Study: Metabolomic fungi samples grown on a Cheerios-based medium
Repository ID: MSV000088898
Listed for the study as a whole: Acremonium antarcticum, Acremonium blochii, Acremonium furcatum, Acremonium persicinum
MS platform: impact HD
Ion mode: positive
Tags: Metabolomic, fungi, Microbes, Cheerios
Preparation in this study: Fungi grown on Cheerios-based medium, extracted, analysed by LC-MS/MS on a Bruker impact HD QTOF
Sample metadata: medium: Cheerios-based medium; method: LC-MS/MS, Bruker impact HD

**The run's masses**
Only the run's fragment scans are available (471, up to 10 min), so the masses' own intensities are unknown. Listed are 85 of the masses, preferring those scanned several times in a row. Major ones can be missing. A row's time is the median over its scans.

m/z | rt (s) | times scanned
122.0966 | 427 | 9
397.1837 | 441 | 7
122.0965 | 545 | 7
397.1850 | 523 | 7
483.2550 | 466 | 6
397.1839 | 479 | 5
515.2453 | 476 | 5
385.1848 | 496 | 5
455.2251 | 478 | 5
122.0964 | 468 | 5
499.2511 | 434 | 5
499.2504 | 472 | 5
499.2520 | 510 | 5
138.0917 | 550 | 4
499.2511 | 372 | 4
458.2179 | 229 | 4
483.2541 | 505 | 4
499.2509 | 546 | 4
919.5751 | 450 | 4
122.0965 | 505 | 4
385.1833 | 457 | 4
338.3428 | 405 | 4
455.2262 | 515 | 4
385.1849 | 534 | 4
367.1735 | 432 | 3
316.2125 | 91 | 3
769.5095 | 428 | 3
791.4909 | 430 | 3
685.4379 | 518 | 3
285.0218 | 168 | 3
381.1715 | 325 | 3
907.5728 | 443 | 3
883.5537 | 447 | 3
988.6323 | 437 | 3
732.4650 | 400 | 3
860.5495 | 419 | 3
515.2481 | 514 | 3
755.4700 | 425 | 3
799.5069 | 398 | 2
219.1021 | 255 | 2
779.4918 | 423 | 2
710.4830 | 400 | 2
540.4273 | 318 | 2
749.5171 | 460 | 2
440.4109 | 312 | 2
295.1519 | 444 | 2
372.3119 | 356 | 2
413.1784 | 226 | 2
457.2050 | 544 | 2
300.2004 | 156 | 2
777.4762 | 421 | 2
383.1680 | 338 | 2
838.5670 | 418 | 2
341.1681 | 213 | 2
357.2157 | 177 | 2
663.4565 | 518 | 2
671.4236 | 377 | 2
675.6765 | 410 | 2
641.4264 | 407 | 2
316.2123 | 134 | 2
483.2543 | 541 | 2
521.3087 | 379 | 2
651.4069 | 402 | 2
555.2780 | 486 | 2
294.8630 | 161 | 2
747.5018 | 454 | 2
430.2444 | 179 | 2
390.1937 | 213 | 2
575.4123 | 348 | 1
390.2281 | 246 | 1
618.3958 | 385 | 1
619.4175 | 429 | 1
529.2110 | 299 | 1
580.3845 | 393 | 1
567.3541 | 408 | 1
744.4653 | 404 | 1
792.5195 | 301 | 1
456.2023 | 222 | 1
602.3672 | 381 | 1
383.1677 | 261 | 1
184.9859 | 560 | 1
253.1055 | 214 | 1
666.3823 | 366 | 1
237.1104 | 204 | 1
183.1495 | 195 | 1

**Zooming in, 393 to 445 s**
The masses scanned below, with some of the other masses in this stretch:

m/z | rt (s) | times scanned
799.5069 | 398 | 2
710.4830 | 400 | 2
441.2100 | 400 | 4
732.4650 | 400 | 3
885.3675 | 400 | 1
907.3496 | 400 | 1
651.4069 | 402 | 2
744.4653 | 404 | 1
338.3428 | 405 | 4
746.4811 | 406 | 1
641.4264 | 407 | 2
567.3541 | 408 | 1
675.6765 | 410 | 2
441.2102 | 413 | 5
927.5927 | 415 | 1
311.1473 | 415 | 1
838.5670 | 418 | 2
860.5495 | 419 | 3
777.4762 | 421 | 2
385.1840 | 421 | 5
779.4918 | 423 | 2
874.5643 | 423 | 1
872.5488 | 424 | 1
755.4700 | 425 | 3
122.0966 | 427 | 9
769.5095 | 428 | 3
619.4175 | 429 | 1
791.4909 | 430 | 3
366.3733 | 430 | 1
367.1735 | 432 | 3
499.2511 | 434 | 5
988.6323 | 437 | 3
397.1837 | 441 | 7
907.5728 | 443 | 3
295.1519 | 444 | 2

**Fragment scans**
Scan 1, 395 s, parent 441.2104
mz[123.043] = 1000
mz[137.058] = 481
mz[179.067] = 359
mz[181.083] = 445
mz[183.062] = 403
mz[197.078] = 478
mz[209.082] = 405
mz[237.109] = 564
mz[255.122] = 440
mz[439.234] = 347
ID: Likely formula C20H34O9 ([M+Na]+, ion C20H34NaO9+). A better scan would help confirm this.
Assigned peaks:
197.078 C8H14NaO4+
183.062 C7H12NaO4+
181.083 C8H14NaO3+

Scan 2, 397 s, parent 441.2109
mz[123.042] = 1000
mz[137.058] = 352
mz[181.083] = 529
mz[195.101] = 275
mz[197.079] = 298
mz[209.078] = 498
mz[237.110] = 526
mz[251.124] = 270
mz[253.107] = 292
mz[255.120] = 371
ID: Likely formula C20H34O9 ([M+Na]+, ion C20H34NaO9+). A better scan would help confirm this.
Assigned peaks:
255.120 C11H20NaO5+
253.107 C13H17O5+
197.079 C8H14NaO4+
181.083 C8H14NaO3+

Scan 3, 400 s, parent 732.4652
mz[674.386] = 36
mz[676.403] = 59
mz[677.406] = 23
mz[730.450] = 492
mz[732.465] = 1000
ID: Precursor loses C4H8 to 676.403. Ranked ion formulas (unconfirmed): C48H62NO5+, score 0.08.

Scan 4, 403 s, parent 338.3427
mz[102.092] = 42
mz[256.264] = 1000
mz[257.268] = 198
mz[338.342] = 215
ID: Likely formula C22H43NO ([M+H]+, ion C22H44NO+). A better scan would help confirm this.
Assigned peaks:
338.342 C22H44NO+ precursor
256.264 C16H34NO+ (C6H10 lost)
102.092 C5H12NO+

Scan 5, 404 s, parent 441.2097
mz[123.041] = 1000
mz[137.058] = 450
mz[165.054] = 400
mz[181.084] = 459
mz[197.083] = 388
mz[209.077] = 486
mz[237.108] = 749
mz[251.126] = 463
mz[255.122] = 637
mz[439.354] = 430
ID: Likely formula C20H34O9 ([M+Na]+, ion C20H34NaO9+). A better scan would help confirm this.
Assigned peaks:
255.122 C13H19O5+
251.126 C12H20NaO4+
181.084 C8H14NaO3+
165.054 C9H9O3+

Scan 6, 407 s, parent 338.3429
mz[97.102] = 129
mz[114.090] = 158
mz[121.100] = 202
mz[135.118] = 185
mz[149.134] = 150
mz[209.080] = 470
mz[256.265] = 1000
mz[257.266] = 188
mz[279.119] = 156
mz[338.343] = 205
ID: The ion is C22H44NO+.

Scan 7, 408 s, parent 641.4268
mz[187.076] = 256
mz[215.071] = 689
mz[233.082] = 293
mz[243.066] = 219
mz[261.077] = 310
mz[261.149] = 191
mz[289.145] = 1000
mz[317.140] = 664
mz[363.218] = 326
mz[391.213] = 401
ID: Best ion formula, uncertain: C35H61O10+. This ion alone may not settle the call.
Assigned peaks:
363.218 C21H31O5+
317.140 C18H21O5+
289.145 C17H21O4+
261.149 C16H21O3+
261.077 C14H13O5+
243.066 C14H11O4+
233.082 C13H13O4+
215.071 C13H11O3+
187.076 C12H11O2+

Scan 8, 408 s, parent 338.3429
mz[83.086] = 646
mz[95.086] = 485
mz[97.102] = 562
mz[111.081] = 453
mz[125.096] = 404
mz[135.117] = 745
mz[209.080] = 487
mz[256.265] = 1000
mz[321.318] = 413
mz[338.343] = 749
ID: Likely formula C22H43NO ([M+H]+, ion C22H44NO+).
Assigned peaks:
338.343 C22H44NO+ precursor
256.265 C16H34NO+ (C6H10 lost)
135.117 C10H15+
125.096 C8H13O+
111.081 C7H11O+
97.102 C7H13+
95.086 C7H11+
83.086 C6H11+

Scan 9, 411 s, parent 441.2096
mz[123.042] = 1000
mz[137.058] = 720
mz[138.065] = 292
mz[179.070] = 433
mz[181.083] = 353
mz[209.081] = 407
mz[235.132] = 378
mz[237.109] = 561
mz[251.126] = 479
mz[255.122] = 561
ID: Likely formula C20H34O9 ([M+Na]+, ion C20H34NaO9+). A better scan would help confirm this.
Assigned peaks:
251.126 C12H20NaO4+
235.132 C14H19O3+
181.083 C8H14NaO3+
179.070 C10H11O3+

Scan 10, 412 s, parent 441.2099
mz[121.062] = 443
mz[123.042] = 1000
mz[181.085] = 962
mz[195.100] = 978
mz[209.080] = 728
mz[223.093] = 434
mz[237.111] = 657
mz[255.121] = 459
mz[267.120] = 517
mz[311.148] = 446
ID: Likely formula C20H34O9 ([M+Na]+, ion C20H34NaO9+). A better scan would help confirm this.
Assigned peaks:
267.120 C12H20NaO5+
255.121 C11H20NaO5+
223.093 C10H16NaO4+
181.085 C10H13O3+
121.062 C6H10NaO+

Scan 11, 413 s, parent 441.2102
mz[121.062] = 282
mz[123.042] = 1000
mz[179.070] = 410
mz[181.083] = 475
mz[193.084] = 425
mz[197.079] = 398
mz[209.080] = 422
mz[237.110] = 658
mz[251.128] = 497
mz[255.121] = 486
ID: Likely formula C20H34O9 ([M+Na]+, ion C20H34NaO9+). A better scan would help confirm this.
Assigned peaks:
255.121 C11H20NaO5+
251.128 C14H19O4+
197.079 C8H14NaO4+
193.084 C9H14NaO3+
181.083 C8H14NaO3+
179.070 C10H11O3+
121.062 C6H10NaO+

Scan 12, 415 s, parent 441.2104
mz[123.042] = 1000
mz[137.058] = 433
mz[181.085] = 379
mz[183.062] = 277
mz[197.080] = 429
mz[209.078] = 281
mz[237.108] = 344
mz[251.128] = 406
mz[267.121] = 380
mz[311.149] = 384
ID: Likely formula C20H34O9 ([M+Na]+, ion C20H34NaO9+).
Assigned peaks:
267.121 C12H20NaO5+
251.128 C14H19O4+
197.080 C8H14NaO4+
181.085 C10H13O3+

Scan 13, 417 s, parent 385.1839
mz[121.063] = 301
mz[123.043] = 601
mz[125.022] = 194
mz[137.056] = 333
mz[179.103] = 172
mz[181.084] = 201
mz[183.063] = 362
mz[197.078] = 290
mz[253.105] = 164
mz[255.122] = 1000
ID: Best ion formula, uncertain: C17H30NaO8+.
Assigned peaks:
253.105 C11H18NaO5+
197.078 C8H14NaO4+
183.063 C7H12NaO4+
181.084 C8H14NaO3+
125.022 C4H6NaO3+
121.063 C6H10NaO+

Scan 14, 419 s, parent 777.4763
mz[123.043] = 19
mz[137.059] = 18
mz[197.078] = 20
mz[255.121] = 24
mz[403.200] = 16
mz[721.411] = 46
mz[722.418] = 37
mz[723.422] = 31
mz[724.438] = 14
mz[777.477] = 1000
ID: Precursor loses C4H8 to 721.411.

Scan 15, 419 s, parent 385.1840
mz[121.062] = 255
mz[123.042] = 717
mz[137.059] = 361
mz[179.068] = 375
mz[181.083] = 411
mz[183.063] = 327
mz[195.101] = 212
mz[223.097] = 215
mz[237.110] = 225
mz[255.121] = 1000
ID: Best ion formula, uncertain: C17H30NaO8+.
Assigned peaks:
255.121 C11H20NaO5+
183.063 C7H12NaO4+
181.083 C8H14NaO3+
179.068 C8H12NaO3+
121.062 C6H10NaO+

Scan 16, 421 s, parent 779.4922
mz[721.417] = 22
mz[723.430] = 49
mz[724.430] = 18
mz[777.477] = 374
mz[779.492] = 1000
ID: Best ion formula, uncertain: C43H71O12+. This ion alone may not settle the call.

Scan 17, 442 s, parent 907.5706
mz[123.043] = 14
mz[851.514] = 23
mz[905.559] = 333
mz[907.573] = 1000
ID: Best ion formula, uncertain: C48H84NaO14+. A better scan would help confirm this.

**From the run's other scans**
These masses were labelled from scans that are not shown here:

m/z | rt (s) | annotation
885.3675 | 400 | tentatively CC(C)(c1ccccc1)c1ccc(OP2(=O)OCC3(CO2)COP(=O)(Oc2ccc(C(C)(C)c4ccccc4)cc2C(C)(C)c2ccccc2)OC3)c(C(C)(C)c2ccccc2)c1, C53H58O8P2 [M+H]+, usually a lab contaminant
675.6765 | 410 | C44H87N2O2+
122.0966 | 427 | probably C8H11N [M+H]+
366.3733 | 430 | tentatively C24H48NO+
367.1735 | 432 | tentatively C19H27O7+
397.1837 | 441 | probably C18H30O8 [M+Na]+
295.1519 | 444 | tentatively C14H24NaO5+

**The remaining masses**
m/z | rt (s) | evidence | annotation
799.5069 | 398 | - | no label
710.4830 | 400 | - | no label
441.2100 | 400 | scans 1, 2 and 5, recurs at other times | probably C20H34O9 [M+Na]+ (perhaps background, or a peak's tail)
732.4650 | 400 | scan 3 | no label
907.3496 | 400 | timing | probably [M+Na]+ of the molecule that gives 885.3675 (C53H58O8P2), usually a lab contaminant
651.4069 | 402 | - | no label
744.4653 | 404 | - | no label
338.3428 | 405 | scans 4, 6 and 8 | probably C22H43NO [M+H]+
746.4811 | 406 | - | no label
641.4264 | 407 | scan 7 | tentatively C35H61O10+
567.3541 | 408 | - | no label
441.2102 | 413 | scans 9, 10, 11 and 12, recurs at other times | probably C20H34O9 [M+Na]+ (perhaps background, or a peak's tail)
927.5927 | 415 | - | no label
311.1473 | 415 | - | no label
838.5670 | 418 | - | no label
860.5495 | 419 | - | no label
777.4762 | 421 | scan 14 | no label
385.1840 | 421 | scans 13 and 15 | tentatively C17H30NaO8+
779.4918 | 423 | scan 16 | tentatively C43H71O12+
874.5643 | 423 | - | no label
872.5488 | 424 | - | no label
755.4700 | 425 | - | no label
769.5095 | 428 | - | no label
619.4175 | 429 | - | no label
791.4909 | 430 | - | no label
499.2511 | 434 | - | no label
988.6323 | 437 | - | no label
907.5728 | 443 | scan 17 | tentatively C48H84NaO14+

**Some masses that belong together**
- At 400 s, 2 masses probably come from one molecule, tentatively CC(C)(c1ccccc1)c1ccc(OP2(=O)OCC3(CO2)COP(=O)(Oc2ccc(C(C)(C)c4ccccc4)cc2C(C)(C)c2ccccc2)OC3)c(C(C)(C)c2ccccc2)c1 (C53H58O8P2), usually a lab contaminant: 885.3675 [M+H]+ and 907.3496 [M+Na]+.